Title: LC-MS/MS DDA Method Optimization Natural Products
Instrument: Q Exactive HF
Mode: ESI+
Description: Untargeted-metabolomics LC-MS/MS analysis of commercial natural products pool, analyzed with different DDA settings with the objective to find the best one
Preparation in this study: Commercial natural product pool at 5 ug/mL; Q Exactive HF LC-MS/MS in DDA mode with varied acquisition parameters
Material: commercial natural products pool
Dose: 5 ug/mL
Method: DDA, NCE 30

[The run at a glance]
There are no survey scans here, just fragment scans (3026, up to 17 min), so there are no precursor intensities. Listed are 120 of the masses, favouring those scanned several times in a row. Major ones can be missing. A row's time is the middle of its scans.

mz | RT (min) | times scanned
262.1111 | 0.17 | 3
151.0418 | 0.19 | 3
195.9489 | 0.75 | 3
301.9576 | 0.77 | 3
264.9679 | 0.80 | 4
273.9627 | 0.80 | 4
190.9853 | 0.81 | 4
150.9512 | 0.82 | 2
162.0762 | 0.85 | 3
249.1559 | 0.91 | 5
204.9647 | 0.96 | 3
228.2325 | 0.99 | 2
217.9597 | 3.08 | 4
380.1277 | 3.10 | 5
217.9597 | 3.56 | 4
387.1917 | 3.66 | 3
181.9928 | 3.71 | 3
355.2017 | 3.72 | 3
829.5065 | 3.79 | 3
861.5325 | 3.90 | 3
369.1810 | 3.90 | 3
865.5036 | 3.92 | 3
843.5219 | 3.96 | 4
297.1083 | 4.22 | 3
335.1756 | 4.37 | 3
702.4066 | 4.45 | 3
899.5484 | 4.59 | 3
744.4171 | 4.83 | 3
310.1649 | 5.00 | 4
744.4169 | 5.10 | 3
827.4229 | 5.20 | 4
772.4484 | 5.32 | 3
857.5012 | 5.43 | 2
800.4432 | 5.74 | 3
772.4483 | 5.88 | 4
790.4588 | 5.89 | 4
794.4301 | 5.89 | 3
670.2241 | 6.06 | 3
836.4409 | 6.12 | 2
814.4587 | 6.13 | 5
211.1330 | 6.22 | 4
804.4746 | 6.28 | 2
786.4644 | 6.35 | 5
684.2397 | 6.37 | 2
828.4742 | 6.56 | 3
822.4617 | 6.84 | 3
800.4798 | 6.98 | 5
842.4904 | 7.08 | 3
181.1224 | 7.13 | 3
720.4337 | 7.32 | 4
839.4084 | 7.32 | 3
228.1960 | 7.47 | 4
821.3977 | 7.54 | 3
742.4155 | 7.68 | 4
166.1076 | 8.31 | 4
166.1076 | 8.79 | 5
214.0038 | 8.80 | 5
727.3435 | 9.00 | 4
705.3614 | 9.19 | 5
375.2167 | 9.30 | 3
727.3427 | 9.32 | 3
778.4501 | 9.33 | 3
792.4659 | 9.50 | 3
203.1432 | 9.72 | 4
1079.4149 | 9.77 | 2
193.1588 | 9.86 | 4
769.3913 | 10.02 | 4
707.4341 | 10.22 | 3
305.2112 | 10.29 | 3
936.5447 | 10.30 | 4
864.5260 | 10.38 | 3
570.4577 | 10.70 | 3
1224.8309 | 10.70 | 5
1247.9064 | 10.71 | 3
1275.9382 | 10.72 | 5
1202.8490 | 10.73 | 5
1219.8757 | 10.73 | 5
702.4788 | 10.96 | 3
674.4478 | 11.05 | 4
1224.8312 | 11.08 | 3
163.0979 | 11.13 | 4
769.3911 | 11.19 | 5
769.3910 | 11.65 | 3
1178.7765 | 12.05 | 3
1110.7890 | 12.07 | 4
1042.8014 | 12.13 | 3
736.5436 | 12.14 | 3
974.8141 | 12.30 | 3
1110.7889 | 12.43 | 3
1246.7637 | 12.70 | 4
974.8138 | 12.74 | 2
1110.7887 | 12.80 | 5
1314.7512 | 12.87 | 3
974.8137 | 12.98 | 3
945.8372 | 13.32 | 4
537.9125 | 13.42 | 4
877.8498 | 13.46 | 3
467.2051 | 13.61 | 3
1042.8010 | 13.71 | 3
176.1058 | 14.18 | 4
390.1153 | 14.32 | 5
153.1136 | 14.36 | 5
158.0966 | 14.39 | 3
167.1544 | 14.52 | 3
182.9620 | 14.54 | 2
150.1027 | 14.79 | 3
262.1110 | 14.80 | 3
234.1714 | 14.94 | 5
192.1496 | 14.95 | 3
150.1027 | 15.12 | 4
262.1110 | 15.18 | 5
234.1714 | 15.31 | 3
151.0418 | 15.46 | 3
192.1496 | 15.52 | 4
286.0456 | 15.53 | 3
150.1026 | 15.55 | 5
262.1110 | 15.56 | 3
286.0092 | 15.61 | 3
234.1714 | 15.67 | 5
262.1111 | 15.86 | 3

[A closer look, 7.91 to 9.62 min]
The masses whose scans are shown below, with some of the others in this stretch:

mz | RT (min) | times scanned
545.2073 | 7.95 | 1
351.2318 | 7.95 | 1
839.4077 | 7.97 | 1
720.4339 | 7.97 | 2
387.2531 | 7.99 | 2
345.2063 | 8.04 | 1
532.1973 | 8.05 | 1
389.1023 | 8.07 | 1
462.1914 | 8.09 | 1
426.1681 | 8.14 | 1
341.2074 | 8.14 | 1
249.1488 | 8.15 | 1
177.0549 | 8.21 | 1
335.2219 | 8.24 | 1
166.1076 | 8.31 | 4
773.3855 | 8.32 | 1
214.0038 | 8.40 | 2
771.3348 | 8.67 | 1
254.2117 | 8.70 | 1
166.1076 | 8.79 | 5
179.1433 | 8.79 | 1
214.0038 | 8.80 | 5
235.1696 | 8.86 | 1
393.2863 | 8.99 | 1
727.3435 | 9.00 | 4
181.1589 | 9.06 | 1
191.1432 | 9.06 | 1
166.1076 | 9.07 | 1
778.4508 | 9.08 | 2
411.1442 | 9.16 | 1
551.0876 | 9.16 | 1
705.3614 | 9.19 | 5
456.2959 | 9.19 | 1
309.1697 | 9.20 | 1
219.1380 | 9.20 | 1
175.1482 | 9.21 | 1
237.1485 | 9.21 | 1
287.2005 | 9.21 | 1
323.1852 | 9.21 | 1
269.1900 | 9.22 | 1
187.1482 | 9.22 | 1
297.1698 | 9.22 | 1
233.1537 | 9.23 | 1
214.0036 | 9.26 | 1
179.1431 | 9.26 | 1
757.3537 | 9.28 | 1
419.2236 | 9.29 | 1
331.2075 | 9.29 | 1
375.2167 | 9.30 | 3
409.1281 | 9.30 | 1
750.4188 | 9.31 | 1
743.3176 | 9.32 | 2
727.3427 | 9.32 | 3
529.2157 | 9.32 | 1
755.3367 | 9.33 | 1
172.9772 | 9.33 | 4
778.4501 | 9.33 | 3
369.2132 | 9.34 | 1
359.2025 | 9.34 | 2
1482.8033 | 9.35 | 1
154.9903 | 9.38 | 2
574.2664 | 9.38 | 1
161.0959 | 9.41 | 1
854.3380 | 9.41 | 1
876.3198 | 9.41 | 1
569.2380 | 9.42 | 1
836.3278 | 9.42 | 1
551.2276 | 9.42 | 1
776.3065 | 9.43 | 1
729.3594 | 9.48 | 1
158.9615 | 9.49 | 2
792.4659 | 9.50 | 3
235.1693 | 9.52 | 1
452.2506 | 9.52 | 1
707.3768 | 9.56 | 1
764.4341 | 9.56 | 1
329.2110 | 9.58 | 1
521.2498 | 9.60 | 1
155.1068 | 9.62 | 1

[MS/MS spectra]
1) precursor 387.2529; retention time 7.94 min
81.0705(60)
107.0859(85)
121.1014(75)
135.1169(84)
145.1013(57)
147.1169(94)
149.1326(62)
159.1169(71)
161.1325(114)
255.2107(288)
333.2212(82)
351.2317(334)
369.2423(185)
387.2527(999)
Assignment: Neutral formula C24H34O4 ([M+H]+); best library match Bufalin, SMILES CC12CCC(O)CC1CCC1C2CCC2(C)C(c3ccc(=O)oc3)CCC12O.

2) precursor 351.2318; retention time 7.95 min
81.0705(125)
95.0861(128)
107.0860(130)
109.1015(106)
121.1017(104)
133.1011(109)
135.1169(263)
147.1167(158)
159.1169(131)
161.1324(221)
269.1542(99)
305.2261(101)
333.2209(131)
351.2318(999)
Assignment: Appears at about the same time as scan 1, and the two masses fit one molecule, C24H34O4, as [M+H]+ there and [M+H-2H2O]+ here. So this ion is probably C24H31O2+.

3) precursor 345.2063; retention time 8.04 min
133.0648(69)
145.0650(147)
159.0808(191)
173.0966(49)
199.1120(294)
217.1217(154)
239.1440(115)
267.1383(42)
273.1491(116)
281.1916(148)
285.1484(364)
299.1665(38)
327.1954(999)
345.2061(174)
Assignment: Likely formula C21H28O4 ([M+H]+, ion C21H29O4+). (p = 0.74).
Candidates for C21H28O4 [M+H]+, with the chance of each:
  Methyl 15-hydroxy-7-oxodehydroabietate, COC(=O)C1(C)CCCC2(C)c3ccc(C(C)(C)O)cc3C(=O)CC12 (8%)
  CC(C)c1cc2c(cc1C(=O)O)C1(C)CCCC(C)(C(=O)O)C1CC2 (7%)
  CC12CCC3c4ccc(O)cc4CCC3C1C(CCC(=O)O)CC2O (4%)
  CCC(C)(O)c1ccc2c(c1)C(=O)CC1C(C)(C(=O)O)CCCC21C (in silico) (3%)
  other (78%)

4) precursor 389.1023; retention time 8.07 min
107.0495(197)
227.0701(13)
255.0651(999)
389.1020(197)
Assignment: Assigned product ions: 255.0651 C15H11O4+, 107.0495 C7H7O+. Likely formula C23H16O6 ([M+H]+, ion C23H17O6+). (p = 0.99)

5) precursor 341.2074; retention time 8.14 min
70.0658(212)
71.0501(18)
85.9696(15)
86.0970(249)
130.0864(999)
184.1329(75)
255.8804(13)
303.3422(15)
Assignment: Likely formula C17H28N2O5 ([M+H]+, ion C17H29N2O5+). (p = 0.98)

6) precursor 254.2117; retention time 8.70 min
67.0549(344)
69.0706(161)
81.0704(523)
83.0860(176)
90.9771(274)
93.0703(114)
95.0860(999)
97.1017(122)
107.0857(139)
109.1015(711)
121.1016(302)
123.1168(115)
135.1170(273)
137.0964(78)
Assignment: Ion formula C15H28NO2+; adduct and structure open. (p = 1.00)

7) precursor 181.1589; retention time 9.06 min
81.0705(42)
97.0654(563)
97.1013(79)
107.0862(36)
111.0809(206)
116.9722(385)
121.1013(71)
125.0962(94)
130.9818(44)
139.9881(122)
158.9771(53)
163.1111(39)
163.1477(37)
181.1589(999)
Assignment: Fragment formulas: 111.0809 C7H11O+, 97.0654 C6H9O+. Ion formula C12H21O+; adduct and structure open. (p = 1.00)

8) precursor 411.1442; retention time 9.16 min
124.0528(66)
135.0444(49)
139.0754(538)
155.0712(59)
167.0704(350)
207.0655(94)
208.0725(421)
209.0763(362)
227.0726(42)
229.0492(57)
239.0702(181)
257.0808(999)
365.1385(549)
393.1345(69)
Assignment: Fragment formulas: 365.1385 C22H21O5+, 257.0808 C15H13O4+. Likely formula C23H22O7 ([M+H]+, ion C23H23O7+). (p = 0.98).
Candidates for C23H22O7 [M+H]+, with the chance of each:
  Tephrosin, COc1cc2c(cc1OC)C1(O)C(=O)c3ccc4c(c3OC1CO2)C=CC(C)(C)O4 (28%)
  alpha-Toxicarol, COc1cc2c(cc1OC)C1C(=O)c3c(O)cc4c(c3OC1CO2)C=CC(C)(C)O4 (12%)
  [IIN-based: Match], C=C(C)C1Cc2c(ccc3c2OC2COc4cc(OC)c(OC)cc4C2(O)C3=O)O1 (9%)
  COc1cc2c(cc1OC)C1C(=O)c3ccc4c(c3OC1C(O)O2)C=CC(C)(C)O4 (8%)
  Sarcolobine, COc1cc2c(cc1OC)C1(O)C(=O)c3ccc4c(c3OC1CO2)C1C(O4)C1(C)C (7%)
  other (36%)

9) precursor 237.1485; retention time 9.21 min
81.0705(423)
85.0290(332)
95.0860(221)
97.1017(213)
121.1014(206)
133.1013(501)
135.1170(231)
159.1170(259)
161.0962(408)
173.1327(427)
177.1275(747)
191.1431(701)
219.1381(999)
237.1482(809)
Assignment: Fragments: 219.1381 C14H19O2+, 177.1275 C12H17O+. Ion formula C14H21O3+; adduct and structure open. (p = 1.00)

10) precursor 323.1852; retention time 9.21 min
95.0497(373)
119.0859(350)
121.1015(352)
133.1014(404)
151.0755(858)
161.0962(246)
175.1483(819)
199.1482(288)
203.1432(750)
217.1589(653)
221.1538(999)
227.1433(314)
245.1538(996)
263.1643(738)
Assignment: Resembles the [M+H]+ spectrum of Confertiflorin (C=C1C(=O)OC2C1C(OC(C)=O)CC(C)C1CCC(=O)C12C, m/z 307.1540); the precursor differs by +CH4. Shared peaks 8, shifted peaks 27. So [M+H]+ of C18H26O5. Treat the relationship as a lead only.

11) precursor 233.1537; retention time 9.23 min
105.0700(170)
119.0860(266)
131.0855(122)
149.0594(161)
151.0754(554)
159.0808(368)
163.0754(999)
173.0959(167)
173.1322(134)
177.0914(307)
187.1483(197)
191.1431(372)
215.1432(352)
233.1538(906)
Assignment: Peaks explained: 163.0754 C10H11O2+, 151.0754 C9H11O2+. Ion formula C15H21O2+; adduct and structure open. (p = 1.00)

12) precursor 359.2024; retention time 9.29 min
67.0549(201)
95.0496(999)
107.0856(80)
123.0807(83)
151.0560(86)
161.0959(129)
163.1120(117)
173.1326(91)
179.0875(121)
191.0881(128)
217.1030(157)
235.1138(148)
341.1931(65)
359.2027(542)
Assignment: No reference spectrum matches. Formula: undetermined. Low-mass fragments fit 173.1326 C13H17+, 163.1120 C11H15O+, 161.0959 C11H13O+, 123.0807 C8H11O+, 95.0496 C6H7O+.

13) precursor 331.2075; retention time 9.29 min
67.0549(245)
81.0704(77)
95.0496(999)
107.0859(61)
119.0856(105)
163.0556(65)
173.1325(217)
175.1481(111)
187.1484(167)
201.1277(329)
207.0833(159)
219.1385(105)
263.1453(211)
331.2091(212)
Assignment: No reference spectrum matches. Formula: undetermined. Precursor loses C5H8 to 263.1453. Low-mass fragments fit 173.1325 C13H17+, 119.0856 C9H11+, 107.0859 C8H11+, 95.0496 C6H7O+.

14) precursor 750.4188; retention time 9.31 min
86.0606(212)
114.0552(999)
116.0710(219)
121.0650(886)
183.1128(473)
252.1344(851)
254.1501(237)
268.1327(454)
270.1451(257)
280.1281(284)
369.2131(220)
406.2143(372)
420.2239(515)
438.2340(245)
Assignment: Best ion formula, uncertain: C39H56N7O8+. (p = 0.69)

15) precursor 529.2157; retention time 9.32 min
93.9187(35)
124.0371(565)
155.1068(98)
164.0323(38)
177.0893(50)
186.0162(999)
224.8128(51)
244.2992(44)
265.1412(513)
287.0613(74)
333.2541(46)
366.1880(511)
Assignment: [M+Na]+ of C25H34N2O9; a weak lead is Antimycin A4a, CCCCC1C(=O)OC(C)C(NC(=O)c2cccc(NC=O)c2O)C(=O)OC(C)C1OC(=O)C(C)C or something close to it. (p = 0.52).
Candidates for C25H34N2O9 [M+Na]+, with the chance of each:
  Antimycin A4a, CCCCC1C(=O)OC(C)C(NC(=O)c2cccc(NC=O)c2O)C(=O)OC(C)C1OC(=O)C(C)C (19%)
  Antimycin A4, CCCCC1C(=O)OC(C)C(NC(=O)c2cccc(NC=O)c2O)C(=O)OC(C)C1OC(=O)CCC (18%)
  CCCCC1C(=O)OC(C)C(NC(=O)c2cccc(NC=O)c2O)C(=O)OCC1OC(=O)CC(C)C (3%)
  other (60%)

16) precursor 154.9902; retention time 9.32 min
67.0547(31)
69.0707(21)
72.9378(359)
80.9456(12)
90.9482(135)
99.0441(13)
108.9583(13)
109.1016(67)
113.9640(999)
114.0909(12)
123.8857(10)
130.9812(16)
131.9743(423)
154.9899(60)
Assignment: Likely inorganic or metal-containing ion. (p = 0.80)

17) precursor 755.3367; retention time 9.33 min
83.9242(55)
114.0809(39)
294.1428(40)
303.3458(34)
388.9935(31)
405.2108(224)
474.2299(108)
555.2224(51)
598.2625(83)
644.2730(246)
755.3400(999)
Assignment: Assigned ions: 598.2625 C31H37N5NaO6+, 555.2224 C29H32N4NaO6+, 474.2299 C30H28N5O+, 294.1428 C12H21N3NaO4+. Likely formula C38H48N6O9 ([M+Na]+, ion C38H48N6NaO9+). (p = 0.72)

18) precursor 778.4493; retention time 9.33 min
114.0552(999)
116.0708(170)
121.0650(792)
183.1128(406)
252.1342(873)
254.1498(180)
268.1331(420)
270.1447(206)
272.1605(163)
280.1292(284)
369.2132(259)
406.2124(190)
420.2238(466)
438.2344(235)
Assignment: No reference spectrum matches. Formula: undetermined. Low-mass fragments fit 121.0650 C8H9O+, 116.0708 C5H10NO2+, 114.0552 C5H8NO2+.

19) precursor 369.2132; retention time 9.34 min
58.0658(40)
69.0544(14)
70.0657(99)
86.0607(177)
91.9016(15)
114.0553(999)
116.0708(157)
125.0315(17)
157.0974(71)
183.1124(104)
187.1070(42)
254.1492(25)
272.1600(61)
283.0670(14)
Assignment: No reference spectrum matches. Tentative formulas, best first: C17H29N4O5+ 0.19. Low-mass fragments fit 157.0974 C7H13N2O2+, 116.0708 C5H10NO2+, 114.0553 C5H8NO2+.

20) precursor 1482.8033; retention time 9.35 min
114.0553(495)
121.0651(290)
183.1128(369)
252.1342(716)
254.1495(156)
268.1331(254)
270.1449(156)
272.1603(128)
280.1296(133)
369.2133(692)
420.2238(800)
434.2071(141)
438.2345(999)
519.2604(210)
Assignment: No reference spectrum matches. Formula: undetermined. Low-mass fragments fit 121.0651 C8H9O+, 114.0553 C5H8NO2+.

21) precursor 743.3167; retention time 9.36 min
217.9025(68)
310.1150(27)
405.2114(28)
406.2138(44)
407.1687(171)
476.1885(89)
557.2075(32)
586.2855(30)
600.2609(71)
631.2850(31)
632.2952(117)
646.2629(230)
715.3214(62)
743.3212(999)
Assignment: [M+K]+ of C37H48N6O8; a weak lead is Antibiotic A-54556B, CC=CC=CC=CC(=O)NC(Cc1ccccc1)C(=O)NC1COC(=O)C2CCCN2C(=O)C(C)NC(=O)C(C)N(C)C(=O)C2CCCN2C1=O or something close to it. This ion alone may not settle the call. (p = 0.56)

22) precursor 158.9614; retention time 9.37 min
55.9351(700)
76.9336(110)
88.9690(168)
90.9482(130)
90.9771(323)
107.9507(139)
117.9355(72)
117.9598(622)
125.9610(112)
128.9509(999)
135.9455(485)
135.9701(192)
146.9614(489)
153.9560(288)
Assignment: Likely salt cluster ion. (p = 0.80)

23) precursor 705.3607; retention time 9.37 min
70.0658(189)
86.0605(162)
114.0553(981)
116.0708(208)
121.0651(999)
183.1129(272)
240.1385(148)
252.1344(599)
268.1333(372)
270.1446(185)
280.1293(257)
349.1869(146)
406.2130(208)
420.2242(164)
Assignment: Assigned ions: 268.1333 C17H18NO2+, 252.1344 C12H18N3O3+, 121.0651 C8H9O+, 114.0553 C5H8NO2+. [M+H]+ of C37H48N6O8; a weak lead is Antibiotic A-54556B, CC=CC=CC=CC(=O)NC(Cc1ccccc1)C(=O)NC1COC(=O)C2CCCN2C(=O)C(C)NC(=O)C(C)N(C)C(=O)C2CCCN2C1=O or something close to it. (p = 0.70)

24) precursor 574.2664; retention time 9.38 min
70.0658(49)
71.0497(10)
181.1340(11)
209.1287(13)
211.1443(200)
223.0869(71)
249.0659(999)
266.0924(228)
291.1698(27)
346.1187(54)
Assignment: Peaks explained: 266.0924 C15H12N3O2+, 249.0659 C15H9N2O2+, 211.1443 C11H19N2O2+. Best ion formula, uncertain: C31H36N5O6+. (p = 0.50)

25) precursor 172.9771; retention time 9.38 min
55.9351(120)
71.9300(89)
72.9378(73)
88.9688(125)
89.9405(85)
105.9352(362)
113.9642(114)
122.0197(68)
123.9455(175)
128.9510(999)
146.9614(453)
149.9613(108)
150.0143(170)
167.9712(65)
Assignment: Likely inorganic or metal-containing ion. (p = 0.80)

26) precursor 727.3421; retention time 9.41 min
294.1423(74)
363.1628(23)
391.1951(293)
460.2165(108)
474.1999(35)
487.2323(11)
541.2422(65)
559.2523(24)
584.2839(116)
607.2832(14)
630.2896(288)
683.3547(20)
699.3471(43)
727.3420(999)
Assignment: Elutes with scan 21, and the two masses fit one molecule, C37H48N6O8, as [M+K]+ there and [M+Na]+ here. [M+Na]+ of C37H48N6O8; a weak lead is Antibiotic A-54556B, CC=CC=CC=CC(=O)NC(Cc1ccccc1)C(=O)NC1COC(=O)C2CCCN2C(=O)C(C)NC(=O)C(C)N(C)C(=O)C2CCCN2C1=O or something close to it. (p = 0.60)

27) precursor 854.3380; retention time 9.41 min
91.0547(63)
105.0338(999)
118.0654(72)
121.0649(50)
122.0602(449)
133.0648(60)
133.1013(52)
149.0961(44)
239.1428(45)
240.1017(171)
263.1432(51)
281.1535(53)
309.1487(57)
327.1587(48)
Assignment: Tentatively Paclitaxel, CC(=O)OC1C(=O)C2(C)C(O)CC3OCC3(OC(C)=O)C2C(OC(=O)c2ccccc2)C2(O)CC(OC(=O)C(O)C(NC(=O)c3ccccc3)c3ccccc3)C(C)=C1C2(C)C (C47H51NO14, [M+H]+). (p = 0.53).
Candidates for C47H51NO14 [M+H]+, with the chance of each:
  Paclitaxel, CC(=O)OC1C(=O)C2(C)C(O)CC3OCC3(OC(C)=O)C2C(OC(=O)c2ccccc2)C2(O)CC(OC(=O)C(O)C(NC(=O)c3ccccc3)c3ccccc3)C(C)=C1C2(C)C (53%)
  CC(=O)OC1C(=O)C2(C)C(O)CC3OCC3(OC(=O)c3ccccc3)C2C(OC(C)=O)C2(O)CC(OC(=O)C(O)C(NC(=O)c3ccccc3)c3ccccc3)C(C)=C1C2(C)C (5%)
  other (42%)

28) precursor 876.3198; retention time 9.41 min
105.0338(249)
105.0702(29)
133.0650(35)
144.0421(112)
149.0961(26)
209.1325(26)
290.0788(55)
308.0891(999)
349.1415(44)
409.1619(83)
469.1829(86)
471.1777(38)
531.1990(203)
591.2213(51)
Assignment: Appears at about the same time as scan 27, and together they fit one molecule, C47H51NO14, as [M+H]+ there and [M+Na]+ here. Fragment formulas: 531.1990 C29H32NaO8+, 308.0891 C16H15NNaO4+, 144.0421 C7H7NNaO+, 105.0338 C7H5O+. Tentatively Paclitaxel, CC(=O)OC1C(=O)C2(C)C(O)CC3OCC3(OC(C)=O)C2C(OC(=O)c2ccccc2)C2(O)CC(OC(=O)C(O)C(NC(=O)c3ccccc3)c3ccccc3)C(C)=C1C2(C)C (C47H51NO14, [M+Na]+). (p = 0.56).
Candidates for C47H51NO14 [M+Na]+, with the chance of each:
  Paclitaxel, CC(=O)OC1C(=O)C2(C)C(O)CC3OCC3(OC(C)=O)C2C(OC(=O)c2ccccc2)C2(O)CC(OC(=O)C(O)C(NC(=O)c3ccccc3)c3ccccc3)C(C)=C1C2(C)C (56%)
  CC(=O)OC1C(=O)C2(C)C(O)CC3OCC3(OC(=O)c3ccccc3)C2C(OC(C)=O)C2(O)CC(OC(=O)C(O)C(NC(=O)c3ccccc3)c3ccccc3)C(C)=C1C2(C)C (5%)
  CC(=O)OC1C(=O)C2(C)C(O)CC(OC(C)=O)C3(CO3)C2C(OC(=O)c2ccccc2)C2(O)CC(OC(=O)C(O)C(NC(=O)c3ccccc3)c3ccccc3)C(C)=C1C2(C)C (4%)
  other (35%)

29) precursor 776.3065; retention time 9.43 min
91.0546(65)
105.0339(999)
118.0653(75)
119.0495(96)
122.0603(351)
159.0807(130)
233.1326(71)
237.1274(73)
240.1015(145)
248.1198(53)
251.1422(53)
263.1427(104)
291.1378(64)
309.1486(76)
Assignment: Best ion formula, uncertain: C45H46NO11+. (p = 0.74).
Candidates, with the chance of each:
  CC(=O)OC1C2=C(C)C(OC(=O)C(O)C(NC(=O)c3ccccc3)c3ccccc3)CC(O)(C(OC(=O)c3ccccc3)c3ccccc3C1OC(C)=O)C2(C)C as [M+H]+ (14%)
  C=C1C2=CC(=O)C3(C)C(O)CC4OCC4(OC(C)=O)C3C(OC(=O)c3ccccc3)C(O)(CC1OC(=O)C(O)C(NC(=O)c1ccccc1)c1ccccc1)C2(C)C as [M+H-H2O]+ (7%)
  other (79%)

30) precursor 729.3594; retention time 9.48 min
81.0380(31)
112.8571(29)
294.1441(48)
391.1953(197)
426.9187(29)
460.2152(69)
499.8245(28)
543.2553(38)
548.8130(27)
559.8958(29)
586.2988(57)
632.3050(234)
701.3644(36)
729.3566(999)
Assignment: Likely formula C37H50N6O8 ([M+Na]+, ion C37H50N6NaO8+). (p = 0.85).
Candidates for C37H50N6O8 [M+Na]+, with the chance of each:
  CCCC=CC=CC(=O)NC(Cc1ccccc1)C(=O)NC1COC(=O)C2CCCN2C(=O)C(C)NC(=O)C(C)N(C)C(=O)C2CCCN2C1=O (in silico) (14%)
  other (86%)

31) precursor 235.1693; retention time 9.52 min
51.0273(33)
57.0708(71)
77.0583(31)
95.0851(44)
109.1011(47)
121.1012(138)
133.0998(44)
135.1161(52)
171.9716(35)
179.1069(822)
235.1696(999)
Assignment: Assigned ions: 179.1069 C11H15O2+, 135.1161 C10H15+, 121.1012 C9H13+, 109.1011 C8H13+, 95.0851 C7H11+, 57.0708 C4H9+. [M+H]+ of C15H22O2; a weak lead is 3,5-Ditert-butyl-4-hydroxybenzaldehyde, CC(C)(C)c1cc(C=O)cc(C(C)(C)C)c1O or something close to it. (p = 0.54).
Candidates for C15H22O2 [M+H]+, with the chance of each:
  3,5-Ditert-butyl-4-hydroxybenzaldehyde, CC(C)(C)c1cc(C=O)cc(C(C)(C)C)c1O (41%)
  3,5-Di-tert-butylsalicylaldehyde, CC(C)(C)c1cc(C=O)c(O)c(C(C)(C)C)c1 (6%)
  other (53%)

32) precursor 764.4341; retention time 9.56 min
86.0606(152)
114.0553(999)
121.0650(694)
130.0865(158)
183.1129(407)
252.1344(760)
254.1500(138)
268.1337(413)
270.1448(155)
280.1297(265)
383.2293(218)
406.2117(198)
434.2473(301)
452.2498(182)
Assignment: Best ion formula, uncertain: C40H58N7O8+. (p = 0.56)

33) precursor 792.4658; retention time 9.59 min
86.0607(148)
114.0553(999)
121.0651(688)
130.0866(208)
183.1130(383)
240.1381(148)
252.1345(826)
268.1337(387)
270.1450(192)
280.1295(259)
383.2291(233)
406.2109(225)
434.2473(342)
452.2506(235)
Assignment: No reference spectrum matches. Formula: undetermined. Low-mass fragments fit 130.0866 C6H12NO2+, 121.0651 C8H9O+, 114.0553 C5H8NO2+.

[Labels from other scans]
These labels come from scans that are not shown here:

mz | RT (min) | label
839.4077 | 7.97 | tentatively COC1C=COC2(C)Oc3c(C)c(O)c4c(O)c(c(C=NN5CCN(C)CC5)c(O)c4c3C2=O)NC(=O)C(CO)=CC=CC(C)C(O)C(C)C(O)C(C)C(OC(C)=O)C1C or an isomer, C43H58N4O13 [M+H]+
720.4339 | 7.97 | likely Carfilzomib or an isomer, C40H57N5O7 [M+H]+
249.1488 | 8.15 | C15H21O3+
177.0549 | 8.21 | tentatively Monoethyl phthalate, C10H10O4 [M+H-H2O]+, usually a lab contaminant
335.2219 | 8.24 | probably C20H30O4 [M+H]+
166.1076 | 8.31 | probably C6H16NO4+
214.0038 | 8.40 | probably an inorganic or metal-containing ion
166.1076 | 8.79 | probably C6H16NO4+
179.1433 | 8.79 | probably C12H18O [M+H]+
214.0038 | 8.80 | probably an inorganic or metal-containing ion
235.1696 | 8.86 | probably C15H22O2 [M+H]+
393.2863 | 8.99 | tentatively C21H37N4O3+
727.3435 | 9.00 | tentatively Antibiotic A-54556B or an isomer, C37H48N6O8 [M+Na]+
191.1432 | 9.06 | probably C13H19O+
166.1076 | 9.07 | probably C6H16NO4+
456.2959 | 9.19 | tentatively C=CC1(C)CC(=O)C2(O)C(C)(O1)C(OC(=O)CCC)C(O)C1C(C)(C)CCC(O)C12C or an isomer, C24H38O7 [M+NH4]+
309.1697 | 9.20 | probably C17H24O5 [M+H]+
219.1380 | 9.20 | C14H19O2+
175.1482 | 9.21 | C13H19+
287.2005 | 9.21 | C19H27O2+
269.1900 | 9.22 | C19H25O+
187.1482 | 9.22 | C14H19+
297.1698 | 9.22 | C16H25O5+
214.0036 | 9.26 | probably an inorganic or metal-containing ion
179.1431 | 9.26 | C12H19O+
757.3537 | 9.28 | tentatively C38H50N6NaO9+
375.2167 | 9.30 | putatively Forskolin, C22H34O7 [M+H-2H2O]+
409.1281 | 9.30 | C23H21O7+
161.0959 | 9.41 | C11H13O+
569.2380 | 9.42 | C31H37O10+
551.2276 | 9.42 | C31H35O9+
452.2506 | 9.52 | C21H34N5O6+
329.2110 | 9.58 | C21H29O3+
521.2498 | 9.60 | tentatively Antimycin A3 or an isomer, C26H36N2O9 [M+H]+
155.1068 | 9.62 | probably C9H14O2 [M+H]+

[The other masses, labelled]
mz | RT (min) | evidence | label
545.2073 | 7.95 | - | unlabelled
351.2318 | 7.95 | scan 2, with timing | probably [M+H-2H2O]+ of the molecule that gives 387.2531 (putatively Bufalin)
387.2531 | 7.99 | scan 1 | putatively Bufalin, C24H34O4 [M+H]+
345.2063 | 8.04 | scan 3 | probably C21H28O4 [M+H]+
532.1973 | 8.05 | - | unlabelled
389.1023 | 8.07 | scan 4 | probably C23H16O6 [M+H]+
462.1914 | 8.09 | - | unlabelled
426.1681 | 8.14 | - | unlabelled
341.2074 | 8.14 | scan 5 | probably C17H28N2O5 [M+H]+
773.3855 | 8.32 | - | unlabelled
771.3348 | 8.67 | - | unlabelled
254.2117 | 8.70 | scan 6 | C15H28NO2+
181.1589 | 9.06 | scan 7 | C12H21O+
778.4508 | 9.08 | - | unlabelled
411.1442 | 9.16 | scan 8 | probably C23H22O7 [M+H]+
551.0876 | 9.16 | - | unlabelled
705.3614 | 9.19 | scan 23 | tentatively Antibiotic A-54556B or an isomer, C37H48N6O8 [M+H]+
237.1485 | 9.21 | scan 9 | C14H21O3+
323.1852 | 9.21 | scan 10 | probably C18H26O5 [M+H]+
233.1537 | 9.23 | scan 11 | C15H21O2+
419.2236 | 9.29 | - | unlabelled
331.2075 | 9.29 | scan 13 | unlabelled
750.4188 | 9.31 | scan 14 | tentatively C39H56N7O8+
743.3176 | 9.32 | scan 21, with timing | probably [M+K]+ of the molecule that gives 727.3427 (tentatively Antibiotic A-54556B or an isomer)
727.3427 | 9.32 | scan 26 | tentatively Antibiotic A-54556B or an isomer, C37H48N6O8 [M+Na]+
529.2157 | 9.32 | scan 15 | tentatively Antimycin A4a or an isomer, C25H34N2O9 [M+Na]+
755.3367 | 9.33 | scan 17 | probably C38H48N6O9 [M+Na]+
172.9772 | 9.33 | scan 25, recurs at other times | probably an inorganic or metal-containing ion (perhaps background, or a peak's tail)
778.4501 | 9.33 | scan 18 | unlabelled
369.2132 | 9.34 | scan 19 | unlabelled
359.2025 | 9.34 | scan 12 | unlabelled
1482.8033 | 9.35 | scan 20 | unlabelled
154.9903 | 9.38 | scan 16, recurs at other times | probably an inorganic or metal-containing ion (perhaps background, or a peak's tail)
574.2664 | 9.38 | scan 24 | tentatively C31H36N5O6+
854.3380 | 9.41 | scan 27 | tentatively Paclitaxel, C47H51NO14 [M+H]+
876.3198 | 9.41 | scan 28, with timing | probably [M+Na]+ of the molecule that gives 854.3380 (tentatively Paclitaxel)
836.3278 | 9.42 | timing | probably [M+H-H2O]+ of the molecule that gives 854.3380 (tentatively Paclitaxel)
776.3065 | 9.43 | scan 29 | tentatively C45H46NO11+
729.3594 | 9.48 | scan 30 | probably C37H50N6O8 [M+Na]+
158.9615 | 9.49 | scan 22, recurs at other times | probably a salt cluster ion (perhaps background, or a peak's tail)
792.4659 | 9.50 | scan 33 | unlabelled
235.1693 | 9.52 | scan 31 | tentatively 3,5-Ditert-butyl-4-hydroxybenzaldehyde or an isomer, C15H22O2 [M+H]+, usually a lab contaminant
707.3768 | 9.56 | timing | probably [M+H]+ of the molecule that gives 729.3594 (C37H50N6O8)
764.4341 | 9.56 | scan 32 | tentatively C40H58N7O8+

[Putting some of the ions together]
- At 7.99 min, 2 masses probably come from one molecule, putatively Bufalin (C24H34O4): 387.2531 [M+H]+ and 351.2318 [M+H-2H2O]+.
- At 9.32 min, 2 masses probably come from one molecule, tentatively Antibiotic A-54556B or an isomer (C37H48N6O8): 727.3427 [M+Na]+ and 743.3176 [M+K]+.
- At 9.41 min, 3 masses probably come from one molecule, tentatively Paclitaxel (C47H51NO14): 854.3380 [M+H]+, 876.3198 [M+Na]+ and 836.3278 [M+H-H2O]+.
- At 9.48 min, 2 masses probably come from one molecule, C37H50N6O8: 729.3594 [M+Na]+ and 707.3768 [M+H]+.